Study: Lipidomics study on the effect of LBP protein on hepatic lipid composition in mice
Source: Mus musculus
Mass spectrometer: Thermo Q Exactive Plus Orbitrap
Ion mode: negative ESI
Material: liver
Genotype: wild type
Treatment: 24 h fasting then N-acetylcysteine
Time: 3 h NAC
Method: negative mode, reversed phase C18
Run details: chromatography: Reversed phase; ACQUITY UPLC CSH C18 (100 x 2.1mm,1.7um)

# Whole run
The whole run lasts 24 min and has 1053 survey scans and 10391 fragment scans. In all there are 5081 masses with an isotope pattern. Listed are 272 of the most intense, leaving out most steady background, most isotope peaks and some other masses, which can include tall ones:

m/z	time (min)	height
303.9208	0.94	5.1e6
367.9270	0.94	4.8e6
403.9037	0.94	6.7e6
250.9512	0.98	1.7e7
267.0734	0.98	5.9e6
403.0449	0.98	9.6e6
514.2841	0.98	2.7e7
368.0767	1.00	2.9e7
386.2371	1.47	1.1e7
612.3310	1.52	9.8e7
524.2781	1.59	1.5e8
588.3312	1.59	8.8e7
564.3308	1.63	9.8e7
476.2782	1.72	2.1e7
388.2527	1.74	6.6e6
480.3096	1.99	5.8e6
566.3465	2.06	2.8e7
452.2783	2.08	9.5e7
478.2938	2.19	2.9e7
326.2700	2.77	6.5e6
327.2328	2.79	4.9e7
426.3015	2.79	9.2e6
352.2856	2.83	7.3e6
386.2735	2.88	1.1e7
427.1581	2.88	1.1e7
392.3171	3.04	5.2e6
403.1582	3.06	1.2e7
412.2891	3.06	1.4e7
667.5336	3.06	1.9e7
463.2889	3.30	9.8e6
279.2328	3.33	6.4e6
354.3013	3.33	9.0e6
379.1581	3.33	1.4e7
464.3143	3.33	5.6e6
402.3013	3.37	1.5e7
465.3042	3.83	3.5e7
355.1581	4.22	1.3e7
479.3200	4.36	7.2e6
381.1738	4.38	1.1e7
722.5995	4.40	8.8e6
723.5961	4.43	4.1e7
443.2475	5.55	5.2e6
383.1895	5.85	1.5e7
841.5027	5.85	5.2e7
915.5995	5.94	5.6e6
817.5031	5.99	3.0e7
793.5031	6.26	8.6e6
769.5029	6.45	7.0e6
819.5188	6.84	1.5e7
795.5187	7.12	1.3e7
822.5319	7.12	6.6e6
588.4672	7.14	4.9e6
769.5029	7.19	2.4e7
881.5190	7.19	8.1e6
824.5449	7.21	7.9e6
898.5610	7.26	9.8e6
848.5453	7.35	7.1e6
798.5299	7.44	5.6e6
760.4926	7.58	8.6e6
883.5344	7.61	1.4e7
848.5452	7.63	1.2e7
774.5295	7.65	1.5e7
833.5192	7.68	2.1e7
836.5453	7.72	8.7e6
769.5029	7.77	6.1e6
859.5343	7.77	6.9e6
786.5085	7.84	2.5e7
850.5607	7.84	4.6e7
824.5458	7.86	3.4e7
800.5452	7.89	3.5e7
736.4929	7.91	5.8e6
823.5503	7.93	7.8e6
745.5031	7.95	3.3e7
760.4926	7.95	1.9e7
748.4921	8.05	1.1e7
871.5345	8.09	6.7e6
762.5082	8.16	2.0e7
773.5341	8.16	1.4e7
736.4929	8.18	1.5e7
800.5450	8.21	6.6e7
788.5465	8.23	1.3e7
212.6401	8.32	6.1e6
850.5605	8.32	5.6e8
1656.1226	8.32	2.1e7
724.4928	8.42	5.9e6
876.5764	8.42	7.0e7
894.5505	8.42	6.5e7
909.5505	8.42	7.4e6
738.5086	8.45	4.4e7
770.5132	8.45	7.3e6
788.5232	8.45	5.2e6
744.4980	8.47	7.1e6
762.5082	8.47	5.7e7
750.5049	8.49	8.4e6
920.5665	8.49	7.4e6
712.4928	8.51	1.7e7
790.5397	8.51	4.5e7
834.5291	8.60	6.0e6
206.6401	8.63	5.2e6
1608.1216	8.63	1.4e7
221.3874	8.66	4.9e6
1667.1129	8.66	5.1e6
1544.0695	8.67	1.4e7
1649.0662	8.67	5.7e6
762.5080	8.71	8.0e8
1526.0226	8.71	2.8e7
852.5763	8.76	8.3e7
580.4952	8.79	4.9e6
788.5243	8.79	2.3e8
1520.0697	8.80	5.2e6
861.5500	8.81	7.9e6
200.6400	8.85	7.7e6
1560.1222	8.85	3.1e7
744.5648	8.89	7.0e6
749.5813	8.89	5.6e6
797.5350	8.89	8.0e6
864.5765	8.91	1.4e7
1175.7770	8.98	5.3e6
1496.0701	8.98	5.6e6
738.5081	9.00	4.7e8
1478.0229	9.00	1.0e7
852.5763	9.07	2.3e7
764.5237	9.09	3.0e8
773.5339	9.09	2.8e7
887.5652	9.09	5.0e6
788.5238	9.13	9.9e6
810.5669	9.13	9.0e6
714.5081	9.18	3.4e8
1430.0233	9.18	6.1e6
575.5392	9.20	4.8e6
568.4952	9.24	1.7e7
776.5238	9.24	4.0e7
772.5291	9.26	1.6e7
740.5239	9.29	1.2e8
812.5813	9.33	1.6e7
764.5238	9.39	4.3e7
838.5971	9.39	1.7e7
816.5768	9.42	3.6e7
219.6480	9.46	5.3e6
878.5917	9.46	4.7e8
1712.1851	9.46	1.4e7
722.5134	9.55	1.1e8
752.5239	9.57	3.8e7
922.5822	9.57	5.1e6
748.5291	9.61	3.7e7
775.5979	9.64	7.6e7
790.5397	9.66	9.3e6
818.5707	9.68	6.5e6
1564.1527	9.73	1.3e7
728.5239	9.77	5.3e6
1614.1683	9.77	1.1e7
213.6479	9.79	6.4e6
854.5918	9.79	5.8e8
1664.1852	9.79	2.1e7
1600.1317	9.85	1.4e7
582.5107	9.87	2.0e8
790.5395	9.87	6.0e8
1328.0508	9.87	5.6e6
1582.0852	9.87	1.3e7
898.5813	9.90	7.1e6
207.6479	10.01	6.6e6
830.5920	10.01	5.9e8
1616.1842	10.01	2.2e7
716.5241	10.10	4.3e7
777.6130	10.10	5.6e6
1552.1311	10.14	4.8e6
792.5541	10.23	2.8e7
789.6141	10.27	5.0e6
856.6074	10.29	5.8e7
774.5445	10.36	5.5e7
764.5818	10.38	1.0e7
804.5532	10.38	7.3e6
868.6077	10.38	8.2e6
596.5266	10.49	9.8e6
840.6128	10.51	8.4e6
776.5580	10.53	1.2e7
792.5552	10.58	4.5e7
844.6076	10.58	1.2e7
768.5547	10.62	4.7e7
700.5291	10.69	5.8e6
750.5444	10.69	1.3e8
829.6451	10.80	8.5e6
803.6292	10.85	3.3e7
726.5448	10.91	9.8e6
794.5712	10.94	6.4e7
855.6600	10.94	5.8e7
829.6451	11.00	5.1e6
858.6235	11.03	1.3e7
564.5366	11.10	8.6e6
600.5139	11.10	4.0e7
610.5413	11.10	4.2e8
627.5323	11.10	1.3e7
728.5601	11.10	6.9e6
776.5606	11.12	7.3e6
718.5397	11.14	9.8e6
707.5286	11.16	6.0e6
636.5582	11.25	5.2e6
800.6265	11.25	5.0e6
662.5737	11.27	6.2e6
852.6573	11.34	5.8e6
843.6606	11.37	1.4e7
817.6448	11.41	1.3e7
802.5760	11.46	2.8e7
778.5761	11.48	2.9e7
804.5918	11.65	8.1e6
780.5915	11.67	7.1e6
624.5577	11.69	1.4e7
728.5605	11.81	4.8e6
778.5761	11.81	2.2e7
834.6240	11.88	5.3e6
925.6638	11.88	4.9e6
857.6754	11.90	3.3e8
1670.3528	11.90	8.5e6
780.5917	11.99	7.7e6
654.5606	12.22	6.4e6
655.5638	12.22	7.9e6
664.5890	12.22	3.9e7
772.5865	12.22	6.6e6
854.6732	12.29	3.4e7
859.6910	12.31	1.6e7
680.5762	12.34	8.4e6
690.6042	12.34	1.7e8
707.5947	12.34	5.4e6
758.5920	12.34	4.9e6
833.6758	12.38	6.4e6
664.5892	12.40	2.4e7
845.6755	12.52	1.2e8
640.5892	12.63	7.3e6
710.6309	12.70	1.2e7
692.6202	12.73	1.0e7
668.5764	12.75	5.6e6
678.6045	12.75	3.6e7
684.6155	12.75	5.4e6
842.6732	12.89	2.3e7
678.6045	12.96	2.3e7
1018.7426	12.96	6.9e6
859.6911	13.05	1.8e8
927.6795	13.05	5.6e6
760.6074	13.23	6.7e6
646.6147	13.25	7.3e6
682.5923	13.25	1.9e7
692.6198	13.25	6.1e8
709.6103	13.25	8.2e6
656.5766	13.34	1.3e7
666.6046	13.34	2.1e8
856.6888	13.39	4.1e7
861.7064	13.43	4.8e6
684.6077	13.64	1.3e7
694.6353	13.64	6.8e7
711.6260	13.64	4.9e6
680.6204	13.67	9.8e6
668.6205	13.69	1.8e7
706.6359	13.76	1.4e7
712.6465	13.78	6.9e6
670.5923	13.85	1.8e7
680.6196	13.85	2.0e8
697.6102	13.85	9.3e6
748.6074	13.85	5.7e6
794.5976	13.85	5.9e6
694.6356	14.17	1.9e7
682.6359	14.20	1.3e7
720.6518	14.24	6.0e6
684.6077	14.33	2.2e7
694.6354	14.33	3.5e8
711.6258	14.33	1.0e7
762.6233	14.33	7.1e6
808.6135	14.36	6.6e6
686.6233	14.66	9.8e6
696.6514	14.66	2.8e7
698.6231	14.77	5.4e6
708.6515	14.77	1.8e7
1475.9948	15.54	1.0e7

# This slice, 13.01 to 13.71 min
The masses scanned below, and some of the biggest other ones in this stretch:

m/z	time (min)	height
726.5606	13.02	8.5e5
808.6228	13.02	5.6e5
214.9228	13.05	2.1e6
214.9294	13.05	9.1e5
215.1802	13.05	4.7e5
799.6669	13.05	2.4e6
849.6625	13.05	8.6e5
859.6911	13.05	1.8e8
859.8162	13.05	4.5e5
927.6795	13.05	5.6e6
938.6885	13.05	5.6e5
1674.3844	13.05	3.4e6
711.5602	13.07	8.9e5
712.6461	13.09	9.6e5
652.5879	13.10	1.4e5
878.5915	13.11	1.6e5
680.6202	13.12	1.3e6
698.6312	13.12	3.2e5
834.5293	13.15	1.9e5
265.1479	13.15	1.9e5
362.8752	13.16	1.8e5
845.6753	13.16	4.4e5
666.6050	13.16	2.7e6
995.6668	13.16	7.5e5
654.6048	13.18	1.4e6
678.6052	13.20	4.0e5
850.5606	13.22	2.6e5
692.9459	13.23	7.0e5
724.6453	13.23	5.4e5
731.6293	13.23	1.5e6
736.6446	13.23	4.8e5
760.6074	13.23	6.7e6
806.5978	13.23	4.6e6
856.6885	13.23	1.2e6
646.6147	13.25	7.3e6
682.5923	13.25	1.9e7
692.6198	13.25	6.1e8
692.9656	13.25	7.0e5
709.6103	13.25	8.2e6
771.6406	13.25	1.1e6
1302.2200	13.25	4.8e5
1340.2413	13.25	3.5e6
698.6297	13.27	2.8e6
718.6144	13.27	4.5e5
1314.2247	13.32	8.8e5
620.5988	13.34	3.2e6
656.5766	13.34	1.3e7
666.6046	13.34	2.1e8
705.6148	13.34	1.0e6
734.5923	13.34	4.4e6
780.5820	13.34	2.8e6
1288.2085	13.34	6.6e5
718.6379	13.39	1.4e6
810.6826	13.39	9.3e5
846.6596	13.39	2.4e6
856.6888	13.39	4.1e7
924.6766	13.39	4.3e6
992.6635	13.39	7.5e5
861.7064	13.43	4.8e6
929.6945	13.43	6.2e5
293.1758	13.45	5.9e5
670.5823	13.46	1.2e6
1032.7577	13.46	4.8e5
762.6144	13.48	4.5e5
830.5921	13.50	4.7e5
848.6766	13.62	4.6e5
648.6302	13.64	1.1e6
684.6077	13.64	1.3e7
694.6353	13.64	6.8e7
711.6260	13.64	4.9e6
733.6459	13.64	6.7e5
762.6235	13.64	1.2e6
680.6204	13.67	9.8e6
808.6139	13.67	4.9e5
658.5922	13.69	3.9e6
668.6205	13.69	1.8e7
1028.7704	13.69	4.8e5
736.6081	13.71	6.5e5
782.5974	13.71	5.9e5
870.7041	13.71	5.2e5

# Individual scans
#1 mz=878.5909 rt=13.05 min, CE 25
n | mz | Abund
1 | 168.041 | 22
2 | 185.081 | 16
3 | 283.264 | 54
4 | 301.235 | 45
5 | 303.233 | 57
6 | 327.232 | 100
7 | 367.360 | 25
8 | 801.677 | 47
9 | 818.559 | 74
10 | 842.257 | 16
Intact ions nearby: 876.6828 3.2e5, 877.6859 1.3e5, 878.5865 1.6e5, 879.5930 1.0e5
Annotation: Probably PC 40:6, C48H84NO8P, as [M+HCOO]-.

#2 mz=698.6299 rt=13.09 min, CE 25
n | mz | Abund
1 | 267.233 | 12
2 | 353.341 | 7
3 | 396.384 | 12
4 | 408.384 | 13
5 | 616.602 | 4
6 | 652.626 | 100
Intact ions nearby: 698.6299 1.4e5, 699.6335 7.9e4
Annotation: Composition C42H84NO6-; not identified further. (p = 1.00).
Peak formulas, by exact mass:
  652.626 = C41H82NO4-
  616.602 = C41H78NO2-
  408.384 = C26H50NO2-
  396.384 = C25H50NO2-
  267.233 = C17H31O2-

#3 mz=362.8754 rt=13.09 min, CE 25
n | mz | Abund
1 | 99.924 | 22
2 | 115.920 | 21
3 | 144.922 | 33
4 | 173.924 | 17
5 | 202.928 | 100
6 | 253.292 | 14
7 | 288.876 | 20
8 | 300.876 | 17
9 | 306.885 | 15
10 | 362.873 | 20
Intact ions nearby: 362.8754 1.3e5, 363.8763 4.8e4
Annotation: Reads as inorganic or metal-containing ion. (p = 0.80)

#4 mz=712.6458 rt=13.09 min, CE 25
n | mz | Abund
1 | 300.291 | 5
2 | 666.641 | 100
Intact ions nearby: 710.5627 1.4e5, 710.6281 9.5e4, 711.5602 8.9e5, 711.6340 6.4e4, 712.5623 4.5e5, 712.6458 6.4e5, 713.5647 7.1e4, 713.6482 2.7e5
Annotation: Composition C43H86NO6-; not identified further. (p = 1.00).
Peak formulas, by exact mass:
  666.641 = C42H84NO4-
  300.291 = C18H38NO2-

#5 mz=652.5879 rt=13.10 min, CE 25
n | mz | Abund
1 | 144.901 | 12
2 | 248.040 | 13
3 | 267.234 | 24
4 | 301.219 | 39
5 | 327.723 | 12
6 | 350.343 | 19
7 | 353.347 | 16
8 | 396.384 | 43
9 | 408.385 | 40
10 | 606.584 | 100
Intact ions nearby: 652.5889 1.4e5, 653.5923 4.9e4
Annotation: Composition C40H78NO5-; not identified further. (p = 1.00).
Peak formulas, by exact mass:
  606.584 = C39H76NO3-
  408.385 = C26H50NO2-
  396.384 = C25H50NO2-
  350.343 = C23H44NO-
  267.234 = C17H31O2-

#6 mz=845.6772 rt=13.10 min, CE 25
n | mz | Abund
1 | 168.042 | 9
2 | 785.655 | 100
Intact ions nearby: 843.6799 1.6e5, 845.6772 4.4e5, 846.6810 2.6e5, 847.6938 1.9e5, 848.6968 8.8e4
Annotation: sphingomyelin; SM 41:1;O2; C46H93N2O6P; [M+HCOO]-.
Peak formulas, by exact mass:
  785.655 = C45H90N2O6P-
  168.042 = C4H11NO4P-

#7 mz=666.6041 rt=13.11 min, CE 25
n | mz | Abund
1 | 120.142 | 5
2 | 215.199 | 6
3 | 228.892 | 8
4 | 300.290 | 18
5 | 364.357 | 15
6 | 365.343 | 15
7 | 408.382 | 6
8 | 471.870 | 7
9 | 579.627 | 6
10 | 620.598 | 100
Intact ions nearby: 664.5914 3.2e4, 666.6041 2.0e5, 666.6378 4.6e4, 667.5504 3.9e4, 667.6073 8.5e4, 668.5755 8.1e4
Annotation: Composition C41H80NO5-; not identified further. (p = 0.96).
Peak formulas, by exact mass:
  620.598 = C40H78NO3-
  365.343 = C24H45O2-
  300.290 = C18H38NO2-

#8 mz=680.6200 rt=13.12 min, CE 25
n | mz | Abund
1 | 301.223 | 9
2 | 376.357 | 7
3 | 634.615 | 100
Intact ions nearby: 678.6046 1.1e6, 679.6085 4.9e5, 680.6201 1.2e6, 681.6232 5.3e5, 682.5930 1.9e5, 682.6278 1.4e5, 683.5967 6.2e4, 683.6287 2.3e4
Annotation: Composition C42H82NO5-; not identified further. (p = 1.00).
Peak formulas, by exact mass:
  634.615 = C41H80NO3-
  376.357 = C25H46NO-

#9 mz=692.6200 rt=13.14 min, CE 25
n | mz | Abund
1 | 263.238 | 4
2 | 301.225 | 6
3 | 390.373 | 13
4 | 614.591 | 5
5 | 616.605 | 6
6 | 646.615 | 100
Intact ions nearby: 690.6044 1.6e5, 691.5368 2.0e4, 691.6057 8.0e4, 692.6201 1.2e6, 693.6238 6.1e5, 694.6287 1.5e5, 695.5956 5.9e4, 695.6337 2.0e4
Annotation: Composition C43H82NO5-; not identified further. (p = 1.00). Class: Sphingolipids.
Peak formulas, by exact mass:
  646.615 = C42H80NO3-
  616.605 = C41H78NO2-
  390.373 = C26H48NO-
  263.238 = C18H31O-

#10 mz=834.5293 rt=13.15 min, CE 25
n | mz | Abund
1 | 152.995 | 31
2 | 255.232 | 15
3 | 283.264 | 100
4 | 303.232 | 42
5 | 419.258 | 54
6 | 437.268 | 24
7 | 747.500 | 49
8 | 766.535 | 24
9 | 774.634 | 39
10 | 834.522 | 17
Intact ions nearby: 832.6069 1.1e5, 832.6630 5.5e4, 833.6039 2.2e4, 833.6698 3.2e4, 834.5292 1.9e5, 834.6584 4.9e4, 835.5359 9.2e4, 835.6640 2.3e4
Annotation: PS 40:6, C46H78NO10P, [M-H]-; phosphatidylserine by its class-specific fragments. Sum composition; the individual chains are not resolved.
Peak formulas, by exact mass:
  834.522 = C46H77NO10P- precursor
  303.232 = C20H31O2-
  283.264 = C18H35O2-
  152.995 = C3H6O5P-

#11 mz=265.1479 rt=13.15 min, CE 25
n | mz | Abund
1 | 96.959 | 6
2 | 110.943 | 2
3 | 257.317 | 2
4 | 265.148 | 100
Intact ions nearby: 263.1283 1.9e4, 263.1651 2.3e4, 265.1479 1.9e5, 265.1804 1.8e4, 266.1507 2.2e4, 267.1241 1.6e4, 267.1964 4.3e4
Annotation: Tentative composition C12H25O4S-.

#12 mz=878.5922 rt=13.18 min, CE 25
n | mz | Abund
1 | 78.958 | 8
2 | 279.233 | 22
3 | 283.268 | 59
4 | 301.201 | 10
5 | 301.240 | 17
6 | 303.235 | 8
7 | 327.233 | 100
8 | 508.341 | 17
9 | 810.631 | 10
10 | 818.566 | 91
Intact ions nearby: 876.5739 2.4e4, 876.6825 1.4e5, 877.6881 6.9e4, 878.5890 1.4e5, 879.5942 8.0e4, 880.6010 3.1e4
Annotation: Likely formula C48H84NO8P ([M+HCOO]-, ion C49H85NO10P-).

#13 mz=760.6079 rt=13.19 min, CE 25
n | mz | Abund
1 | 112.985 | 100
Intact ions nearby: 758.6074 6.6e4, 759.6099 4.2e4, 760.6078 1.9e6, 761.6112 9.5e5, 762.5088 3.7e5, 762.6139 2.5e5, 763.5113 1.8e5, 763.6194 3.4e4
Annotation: Elutes with scan 9, and together they fit one molecule, C42H81NO3, as [M+HCOO]- there and [M+HCOO+HCOONa]- here. Going by this scan only: [M+CF3COO]- of Cer 42:2;O2, C42H81NO3. Another ion of the same compound would help confirm this. (p = 0.91).
Peak formulas, by exact mass:
  112.985 = C2F3O2-

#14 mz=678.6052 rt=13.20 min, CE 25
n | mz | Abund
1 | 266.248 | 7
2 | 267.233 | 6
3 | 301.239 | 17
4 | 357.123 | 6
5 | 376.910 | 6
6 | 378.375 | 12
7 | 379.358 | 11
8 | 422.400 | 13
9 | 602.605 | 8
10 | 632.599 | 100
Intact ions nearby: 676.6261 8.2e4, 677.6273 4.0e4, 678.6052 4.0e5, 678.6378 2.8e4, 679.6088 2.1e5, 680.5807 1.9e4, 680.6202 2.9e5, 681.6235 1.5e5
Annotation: Composition C42H80NO5-; not identified further. (p = 0.97).
Peak formulas, by exact mass:
  632.599 = C41H78NO3-
  422.400 = C27H52NO2-
  379.358 = C25H47O2-
  267.233 = C17H31O2-

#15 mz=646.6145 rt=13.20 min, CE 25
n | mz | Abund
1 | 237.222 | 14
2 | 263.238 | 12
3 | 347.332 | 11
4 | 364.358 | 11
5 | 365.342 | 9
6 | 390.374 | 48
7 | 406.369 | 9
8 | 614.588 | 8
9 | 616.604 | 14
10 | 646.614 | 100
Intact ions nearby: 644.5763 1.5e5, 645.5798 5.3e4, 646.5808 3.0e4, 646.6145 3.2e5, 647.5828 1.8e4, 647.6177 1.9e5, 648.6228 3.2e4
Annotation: Elutes with scan 13, and the two masses fit one molecule, C42H81NO3, as [M+CF3COO]- there and [M-H]- here. So this ion is probably C42H80NO3-.
Peak formulas, by exact mass:
  646.614 = C42H80NO3- precursor
  616.604 = C41H78NO2-
  614.588 = C41H76NO2-
  406.369 = C26H48NO2-
  390.374 = C26H48NO-
  365.342 = C24H45O2-
  364.358 = C24H46NO-
  347.332 = C24H43O-
  263.238 = C18H31O-
  237.222 = C16H29O-

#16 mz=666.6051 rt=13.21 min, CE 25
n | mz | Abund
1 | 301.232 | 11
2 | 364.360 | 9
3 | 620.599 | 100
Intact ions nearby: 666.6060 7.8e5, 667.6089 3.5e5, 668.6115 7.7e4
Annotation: Composition C41H80NO5-; not identified further. (p = 1.00). Class: Sphingolipids.
Peak formulas, by exact mass:
  620.599 = C40H78NO3-

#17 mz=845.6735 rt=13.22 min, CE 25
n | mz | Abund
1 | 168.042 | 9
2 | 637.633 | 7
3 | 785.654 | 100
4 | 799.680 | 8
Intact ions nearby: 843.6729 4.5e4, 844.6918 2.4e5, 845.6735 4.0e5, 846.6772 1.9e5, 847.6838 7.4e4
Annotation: [M+HCOO]- of SM 41:1;O2, C46H93N2O6P (rule-based lipid annotation).
Peak formulas, by exact mass:
  785.654 = C45H90N2O6P-
  168.042 = C4H11NO4P-

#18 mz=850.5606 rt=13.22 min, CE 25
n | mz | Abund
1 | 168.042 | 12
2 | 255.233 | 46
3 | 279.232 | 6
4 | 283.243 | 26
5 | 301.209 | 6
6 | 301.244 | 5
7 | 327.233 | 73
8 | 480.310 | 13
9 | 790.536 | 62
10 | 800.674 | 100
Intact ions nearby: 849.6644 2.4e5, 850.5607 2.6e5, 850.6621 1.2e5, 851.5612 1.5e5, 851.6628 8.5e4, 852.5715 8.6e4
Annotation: Level 3: PC 16:0_22:6 | C46H80NO8P | [M+HCOO]-. Double-bond positions are not determined.
Peak formulas, by exact mass:
  790.536 = C45H77NO8P-
  327.233 = C22H31O2-
  283.243 = C21H31-
  279.232 = C18H31O2-
  255.233 = C16H31O2-
  168.042 = C8H8O4-•

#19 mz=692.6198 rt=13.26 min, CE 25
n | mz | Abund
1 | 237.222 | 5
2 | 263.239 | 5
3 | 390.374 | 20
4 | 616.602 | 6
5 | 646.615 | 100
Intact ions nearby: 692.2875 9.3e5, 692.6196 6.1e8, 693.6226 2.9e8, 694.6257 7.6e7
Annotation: Elutes with scan 13, and together they fit one molecule, C42H81NO3, as [M+CF3COO]- there and [M+HCOO]- here. So this ion is probably C43H82NO5-.
Peak formulas, by exact mass:
  646.615 = C42H80NO3-
  616.602 = C41H78NO2-
  390.374 = C26H48NO-
  263.239 = C18H31O-
  237.222 = C16H29O-

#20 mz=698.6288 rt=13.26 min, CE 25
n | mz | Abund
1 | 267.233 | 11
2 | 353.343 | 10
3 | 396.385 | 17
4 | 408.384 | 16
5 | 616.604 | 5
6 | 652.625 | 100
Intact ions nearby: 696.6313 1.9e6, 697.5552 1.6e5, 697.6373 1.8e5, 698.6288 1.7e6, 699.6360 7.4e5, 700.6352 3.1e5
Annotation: Composition C42H84NO6-; not identified further. (p = 1.00).
Peak formulas, by exact mass:
  652.625 = C41H82NO4-
  616.604 = C41H78NO2-
  408.384 = C26H50NO2-
  396.385 = C25H50NO2-
  353.343 = C23H45O2-
  267.233 = C17H31O2-

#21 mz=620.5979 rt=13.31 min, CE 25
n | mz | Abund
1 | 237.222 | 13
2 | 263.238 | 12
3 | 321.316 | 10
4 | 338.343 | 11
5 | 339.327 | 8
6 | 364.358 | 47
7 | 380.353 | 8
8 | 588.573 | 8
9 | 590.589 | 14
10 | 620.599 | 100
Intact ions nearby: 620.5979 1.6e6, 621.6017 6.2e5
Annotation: Appears at about the same time as scan 16, and the two masses fit one molecule, C40H79NO3, as [M+HCOO]- there and [M-H]- here. [M-H]- of C40H79NO3. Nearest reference: Cer 40:1;O2; the fit is partial.
Peak formulas, by exact mass:
  620.599 = C40H78NO3- precursor
  590.589 = C39H76NO2-
  588.573 = C39H74NO2-
  380.353 = C24H46NO2-
  364.358 = C24H46NO-
  339.327 = C22H43O2-
  338.343 = C22H44NO-
  321.316 = C22H41O-
  263.238 = C18H31O-
  237.222 = C16H29O-

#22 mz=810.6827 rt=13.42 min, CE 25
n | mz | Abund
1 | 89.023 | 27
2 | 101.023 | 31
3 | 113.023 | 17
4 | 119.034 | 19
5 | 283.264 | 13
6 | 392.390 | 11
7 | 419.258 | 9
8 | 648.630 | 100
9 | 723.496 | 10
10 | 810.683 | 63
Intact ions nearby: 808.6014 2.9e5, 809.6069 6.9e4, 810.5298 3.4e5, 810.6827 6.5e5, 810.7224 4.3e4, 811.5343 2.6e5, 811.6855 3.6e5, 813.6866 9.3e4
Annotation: [M-H]- of HexCer 42:1;O2, C48H93NO8. (p = 0.93).
Peak formulas, by exact mass:
  810.683 = C48H92NO8- precursor
  648.630 = C42H82NO3-
  392.390 = C26H50NO-
  283.264 = C18H35O2-
  119.034 = C4H7O4-
  113.023 = C5H5O3-

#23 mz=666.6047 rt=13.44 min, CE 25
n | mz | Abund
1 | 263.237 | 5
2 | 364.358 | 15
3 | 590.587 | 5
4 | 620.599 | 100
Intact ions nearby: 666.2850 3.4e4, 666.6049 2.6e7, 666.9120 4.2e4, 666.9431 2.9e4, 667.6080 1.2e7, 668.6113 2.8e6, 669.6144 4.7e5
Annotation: Elutes with scan 21, and together they fit one molecule, C40H79NO3, as [M-H]- there and [M+HCOO]- here. So this ion is probably C41H80NO5-.
Peak formulas, by exact mass:
  620.599 = C40H78NO3-
  590.587 = C39H76NO2-
  364.358 = C24H46NO-

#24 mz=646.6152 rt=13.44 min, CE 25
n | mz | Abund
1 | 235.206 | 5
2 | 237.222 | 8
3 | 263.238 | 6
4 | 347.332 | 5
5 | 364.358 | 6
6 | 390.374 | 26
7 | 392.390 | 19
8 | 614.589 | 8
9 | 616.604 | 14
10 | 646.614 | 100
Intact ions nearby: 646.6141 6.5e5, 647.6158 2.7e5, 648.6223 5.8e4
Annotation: This mass peaks at the same time as that of scan 13, and the two masses fit one molecule, C42H81NO3, as [M+CF3COO]- there and [M-H]- here. The ion is then C42H80NO3-.
Peak formulas, by exact mass:
  646.614 = C42H80NO3- precursor
  616.604 = C41H78NO2-
  614.589 = C41H76NO2-
  392.390 = C26H50NO-
  390.374 = C26H48NO-
  364.358 = C24H46NO-
  347.332 = C24H43O-
  263.238 = C18H31O-
  237.222 = C16H29O-
  235.206 = C16H27O-

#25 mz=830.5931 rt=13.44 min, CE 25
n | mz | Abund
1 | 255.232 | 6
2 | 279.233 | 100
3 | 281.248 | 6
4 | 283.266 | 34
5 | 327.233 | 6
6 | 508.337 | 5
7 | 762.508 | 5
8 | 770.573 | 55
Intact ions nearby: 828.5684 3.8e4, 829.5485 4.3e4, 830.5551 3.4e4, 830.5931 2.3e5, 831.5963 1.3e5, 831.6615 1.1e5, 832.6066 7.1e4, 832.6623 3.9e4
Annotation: Likely formula C44H84NO8P ([M+HCOO]-, ion C45H85NO10P-). (p = 0.99).
Peak formulas, by exact mass:
  327.233 = C22H31O2-
  281.248 = C18H33O2-
  279.233 = C18H31O2-
  255.232 = C16H31O2-

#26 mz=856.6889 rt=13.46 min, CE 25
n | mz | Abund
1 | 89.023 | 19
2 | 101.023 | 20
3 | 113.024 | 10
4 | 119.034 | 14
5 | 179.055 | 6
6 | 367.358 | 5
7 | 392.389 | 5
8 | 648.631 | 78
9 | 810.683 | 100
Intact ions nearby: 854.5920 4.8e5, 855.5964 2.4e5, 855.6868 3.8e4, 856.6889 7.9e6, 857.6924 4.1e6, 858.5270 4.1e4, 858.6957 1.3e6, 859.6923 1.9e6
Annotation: Elutes with scan 22, and together they fit one molecule, C48H93NO8, as [M-H]- there and [M+HCOO]- here. The ion is then C49H94NO10-.
Peak formulas, by exact mass:
  810.683 = C48H92NO8-
  648.631 = C42H82NO3-
  392.389 = C26H50NO-
  367.358 = C24H47O2-
  119.034 = C4H7O4-
  113.024 = C5H5O3-
  101.023 = C4H5O3-

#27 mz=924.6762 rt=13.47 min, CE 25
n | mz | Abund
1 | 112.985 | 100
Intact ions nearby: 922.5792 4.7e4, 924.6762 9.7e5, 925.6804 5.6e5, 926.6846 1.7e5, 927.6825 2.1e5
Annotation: Elutes with scan 22, and the two masses fit one molecule, C48H93NO8, as [M-H]- there and [M+CF3COO]- here. From this scan alone: Composition C50H95NNaO12-; not identified further. Another ion of the same compound would help confirm this. (p = 0.97).
Peak formulas, by exact mass:
  112.985 = C2H2NaO4-

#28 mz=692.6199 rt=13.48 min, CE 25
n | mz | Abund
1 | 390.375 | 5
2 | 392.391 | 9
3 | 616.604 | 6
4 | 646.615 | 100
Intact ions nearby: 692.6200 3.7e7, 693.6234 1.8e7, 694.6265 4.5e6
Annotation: This mass peaks at the same time as that of scan 13, and the two masses fit one molecule, C42H81NO3, as [M+CF3COO]- there and [M+HCOO]- here. So this ion is probably C43H82NO5-.
Peak formulas, by exact mass:
  646.615 = C42H80NO3-
  616.604 = C41H78NO2-
  390.375 = C26H48NO-

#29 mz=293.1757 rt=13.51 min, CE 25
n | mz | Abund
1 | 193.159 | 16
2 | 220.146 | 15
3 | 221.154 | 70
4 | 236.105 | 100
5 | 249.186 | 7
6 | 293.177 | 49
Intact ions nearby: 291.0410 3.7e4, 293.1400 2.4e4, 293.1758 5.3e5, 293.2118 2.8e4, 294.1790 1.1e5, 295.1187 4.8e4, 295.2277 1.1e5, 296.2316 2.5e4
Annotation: Composition C17H25O4-; not identified further. (p = 1.00).
Peak formulas, by exact mass:
  293.177 = C17H25O4- precursor
  249.186 = C16H25O2-
  236.105 = C13H16O4-•
  221.154 = C14H21O2-
  220.146 = C14H20O2-•
  193.159 = C13H21O-

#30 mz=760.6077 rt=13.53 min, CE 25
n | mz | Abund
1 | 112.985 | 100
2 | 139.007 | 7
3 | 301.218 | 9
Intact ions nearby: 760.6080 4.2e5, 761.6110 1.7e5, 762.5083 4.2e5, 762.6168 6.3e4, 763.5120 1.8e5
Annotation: This mass peaks at the same time as that of scan 9, and together they fit one molecule, C42H81NO3, as [M+HCOO]- there and [M+HCOO+HCOONa]- here. Going by this scan only: Composition C44H81F3NO5-; not identified further. Another ion of the same compound would help confirm this. (p = 0.98).
Peak formulas, by exact mass:
  301.218 = C17H30FO3-
  112.985 = C2F3O2-

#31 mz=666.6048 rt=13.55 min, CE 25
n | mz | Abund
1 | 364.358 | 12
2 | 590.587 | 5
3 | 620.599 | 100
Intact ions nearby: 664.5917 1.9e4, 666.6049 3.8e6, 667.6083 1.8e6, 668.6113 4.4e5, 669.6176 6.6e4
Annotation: This mass peaks at the same time as that of scan 21, and the two masses fit one molecule, C40H79NO3, as [M-H]- there and [M+HCOO]- here. That would make the ion C41H80NO5-.
Peak formulas, by exact mass:
  620.599 = C40H78NO3-
  590.587 = C39H76NO2-
  364.358 = C24H46NO-

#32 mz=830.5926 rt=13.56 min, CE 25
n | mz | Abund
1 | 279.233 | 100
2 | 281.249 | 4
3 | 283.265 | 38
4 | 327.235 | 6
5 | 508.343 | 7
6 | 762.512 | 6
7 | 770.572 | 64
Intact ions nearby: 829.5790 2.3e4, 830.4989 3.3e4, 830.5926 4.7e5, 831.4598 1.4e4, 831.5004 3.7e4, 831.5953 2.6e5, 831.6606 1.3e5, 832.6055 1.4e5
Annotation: PC 18:0_18:2, C44H84NO8P, [M+HCOO]-; phosphatidylcholine by its class-specific fragments.
Peak formulas, by exact mass:
  770.572 = C43H81NO8P-
  283.265 = C18H35O2-
  281.249 = C18H33O2-
  279.233 = C18H31O2-

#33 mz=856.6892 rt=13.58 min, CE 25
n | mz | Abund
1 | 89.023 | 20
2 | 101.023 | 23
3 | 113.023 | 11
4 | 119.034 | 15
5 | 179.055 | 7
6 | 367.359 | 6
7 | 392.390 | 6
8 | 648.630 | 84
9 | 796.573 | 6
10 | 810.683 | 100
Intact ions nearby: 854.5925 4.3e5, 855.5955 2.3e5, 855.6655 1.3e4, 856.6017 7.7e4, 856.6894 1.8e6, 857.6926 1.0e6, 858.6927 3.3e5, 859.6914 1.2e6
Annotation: Elutes with scan 22, and together they fit one molecule, C48H93NO8, as [M-H]- there and [M+HCOO]- here. The ion is then C49H94NO10-.
Peak formulas, by exact mass:
  810.683 = C48H92NO8-
  648.630 = C42H82NO3-
  392.390 = C26H50NO-
  119.034 = C4H7O4-
  113.023 = C5H5O3-
  101.023 = C4H5O3-

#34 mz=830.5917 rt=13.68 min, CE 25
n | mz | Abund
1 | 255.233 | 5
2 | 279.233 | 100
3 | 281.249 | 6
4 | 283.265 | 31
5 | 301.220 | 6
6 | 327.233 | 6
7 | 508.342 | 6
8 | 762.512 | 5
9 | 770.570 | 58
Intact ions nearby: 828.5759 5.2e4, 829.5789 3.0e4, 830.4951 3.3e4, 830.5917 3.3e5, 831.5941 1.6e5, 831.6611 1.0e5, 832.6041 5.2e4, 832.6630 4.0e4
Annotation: phosphatidylcholine; PC 18:0_18:2; C44H84NO8P; [M+HCOO]-. Chain lengths come from the fragments; sn-positions and double-bond positions are open.
Peak formulas, by exact mass:
  770.570 = C43H81NO8P-
  508.342 = C25H51NO7P-
  327.233 = C22H31O2-
  283.265 = C18H35O2-
  281.249 = C18H33O2-
  279.233 = C18H31O2-
  255.233 = C16H31O2-

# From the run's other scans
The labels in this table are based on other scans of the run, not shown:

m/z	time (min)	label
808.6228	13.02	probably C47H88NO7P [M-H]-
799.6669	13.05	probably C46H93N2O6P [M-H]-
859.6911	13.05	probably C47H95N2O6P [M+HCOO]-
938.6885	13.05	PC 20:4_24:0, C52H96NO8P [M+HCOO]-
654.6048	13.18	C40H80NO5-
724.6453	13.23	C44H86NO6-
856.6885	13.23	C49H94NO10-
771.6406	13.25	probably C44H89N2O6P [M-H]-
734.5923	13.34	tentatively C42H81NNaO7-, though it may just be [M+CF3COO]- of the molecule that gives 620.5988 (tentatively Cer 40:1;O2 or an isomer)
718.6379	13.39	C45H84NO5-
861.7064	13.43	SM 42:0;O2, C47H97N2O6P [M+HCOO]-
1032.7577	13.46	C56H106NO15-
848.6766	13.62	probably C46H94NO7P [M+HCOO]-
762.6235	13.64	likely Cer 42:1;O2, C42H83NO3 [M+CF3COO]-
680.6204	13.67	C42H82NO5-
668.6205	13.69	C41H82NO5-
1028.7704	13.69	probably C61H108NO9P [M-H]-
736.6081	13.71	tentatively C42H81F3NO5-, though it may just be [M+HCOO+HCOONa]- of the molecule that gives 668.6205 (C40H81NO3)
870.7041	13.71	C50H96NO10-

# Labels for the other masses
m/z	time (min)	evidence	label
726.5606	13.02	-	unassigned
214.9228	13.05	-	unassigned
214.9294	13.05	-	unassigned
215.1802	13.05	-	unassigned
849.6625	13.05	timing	probably [M+Cl]- of the molecule that gives 859.6911 (C47H95N2O6P)
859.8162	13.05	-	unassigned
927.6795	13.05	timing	probably [M+HCOO+HCOONa]- of the molecule that gives 859.6911 (C47H95N2O6P)
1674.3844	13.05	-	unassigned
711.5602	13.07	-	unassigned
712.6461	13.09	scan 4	C43H86NO6-
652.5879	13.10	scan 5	C40H78NO5-
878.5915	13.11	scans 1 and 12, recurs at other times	likely PC 40:6, C48H84NO8P [M+HCOO]- (perhaps background, or a peak's tail)
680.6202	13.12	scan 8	C42H82NO5-
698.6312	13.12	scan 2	C42H84NO6-
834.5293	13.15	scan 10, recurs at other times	PS 40:6, C46H78NO10P [M-H]- (perhaps background, or a peak's tail)
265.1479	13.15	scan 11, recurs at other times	tentatively C12H25O4S- (perhaps background, or a peak's tail)
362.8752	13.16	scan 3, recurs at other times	probably an inorganic or metal-containing ion (perhaps background, or a peak's tail)
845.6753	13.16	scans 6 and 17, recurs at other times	SM 41:1;O2, C46H93N2O6P [M+HCOO]- (perhaps background, or a peak's tail)
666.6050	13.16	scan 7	C41H80NO5-
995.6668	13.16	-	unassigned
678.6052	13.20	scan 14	C42H80NO5-
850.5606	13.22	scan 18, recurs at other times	PC 16:0_22:6, C46H80NO8P [M+HCOO]- (perhaps background, or a peak's tail)
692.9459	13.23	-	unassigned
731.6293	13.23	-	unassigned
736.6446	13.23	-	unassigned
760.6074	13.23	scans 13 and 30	likely Cer 42:2;O2, C42H81NO3 [M+CF3COO]-
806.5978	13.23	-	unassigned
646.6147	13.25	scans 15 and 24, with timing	probably [M-H]- of the molecule that gives 760.6074 (likely Cer 42:2;O2)
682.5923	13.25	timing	probably [M+Cl]- of the molecule that gives 760.6074 (likely Cer 42:2;O2)
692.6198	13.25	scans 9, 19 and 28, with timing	probably [M+HCOO]- of the molecule that gives 760.6074 (likely Cer 42:2;O2)
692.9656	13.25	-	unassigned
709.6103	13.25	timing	probably [M+NO3]- of the molecule that gives 760.6074 (likely Cer 42:2;O2)
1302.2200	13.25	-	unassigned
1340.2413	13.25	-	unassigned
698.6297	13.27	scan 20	C42H84NO6-
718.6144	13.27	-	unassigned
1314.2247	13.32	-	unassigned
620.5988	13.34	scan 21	tentatively Cer 40:1;O2 or an isomer, C40H79NO3 [M-H]-
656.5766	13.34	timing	probably [M+Cl]- of the molecule that gives 620.5988 (tentatively Cer 40:1;O2 or an isomer)
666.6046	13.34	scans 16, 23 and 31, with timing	probably [M+HCOO]- of the molecule that gives 620.5988 (tentatively Cer 40:1;O2 or an isomer)
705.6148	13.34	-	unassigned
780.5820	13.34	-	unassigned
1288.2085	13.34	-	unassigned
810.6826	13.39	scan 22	HexCer 42:1;O2, C48H93NO8 [M-H]-
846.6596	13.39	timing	probably [M+Cl]- of the molecule that gives 810.6826 (HexCer 42:1;O2)
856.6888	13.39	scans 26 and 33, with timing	probably [M+HCOO]- of the molecule that gives 810.6826 (HexCer 42:1;O2)
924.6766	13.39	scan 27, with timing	probably C50H95NNaO12-, though it may just be [M+CF3COO]- of the molecule that gives 810.6826 (HexCer 42:1;O2)
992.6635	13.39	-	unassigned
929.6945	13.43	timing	probably [M+HCOO+HCOONa]- of the molecule that gives 861.7064 (SM 42:0;O2)
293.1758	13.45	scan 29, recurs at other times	C17H25O4- (perhaps background, or a peak's tail)
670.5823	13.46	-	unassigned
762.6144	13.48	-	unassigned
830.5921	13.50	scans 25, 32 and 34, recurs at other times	PC 18:0_18:2, C44H84NO8P [M+HCOO]- (perhaps background, or a peak's tail)
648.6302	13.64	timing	probably [M-H]- of the molecule that gives 762.6235 (likely Cer 42:1;O2)
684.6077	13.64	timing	probably [M+Cl]- of the molecule that gives 762.6235 (likely Cer 42:1;O2)
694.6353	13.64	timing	probably [M+HCOO]- of the molecule that gives 762.6235 (likely Cer 42:1;O2)
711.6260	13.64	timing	probably [M+NO3]- of the molecule that gives 762.6235 (likely Cer 42:1;O2)
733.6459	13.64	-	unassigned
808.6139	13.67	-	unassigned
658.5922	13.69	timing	probably [M+Cl]- of the molecule that gives 668.6205 (C40H81NO3)
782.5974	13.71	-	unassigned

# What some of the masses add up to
- At 13.05 min, 3 masses probably come from one molecule, C47H95N2O6P: 859.6911 [M+HCOO]-, 849.6625 [M+Cl]- and 927.6795 [M+HCOO+HCOONa]-.
- At 13.23 min, 5 masses probably come from one molecule, likely Cer 42:2;O2 (C42H81NO3): 760.6074 [M+CF3COO]-, 646.6147 [M-H]-, 692.6198 [M+HCOO]-, 682.5923 [M+Cl]- and 709.6103 [M+NO3]-.
- At 13.34 min, 3 masses probably come from one molecule, tentatively Cer 40:1;O2 or an isomer (C40H79NO3): 620.5988 [M-H]-, 666.6046 [M+HCOO]- and 656.5766 [M+Cl]-.
- At 13.39 min, 3 masses probably come from one molecule, HexCer 42:1;O2 (C48H93NO8): 810.6826 [M-H]-, 856.6888 [M+HCOO]- and 846.6596 [M+Cl]-.
- At 13.43 min, 2 masses probably come from one molecule, SM 42:0;O2 (C47H97N2O6P): 861.7064 [M+HCOO]- and 929.6945 [M+HCOO+HCOONa]-.
- At 13.64 min, 5 masses probably come from one molecule, likely Cer 42:1;O2 (C42H83NO3): 762.6235 [M+CF3COO]-, 648.6302 [M-H]-, 694.6353 [M+HCOO]-, 684.6077 [M+Cl]- and 711.6260 [M+NO3]-.
- At 13.69 min, 2 masses probably come from one molecule, C40H81NO3: 668.6205 [M+HCOO]- and 658.5922 [M+Cl]-.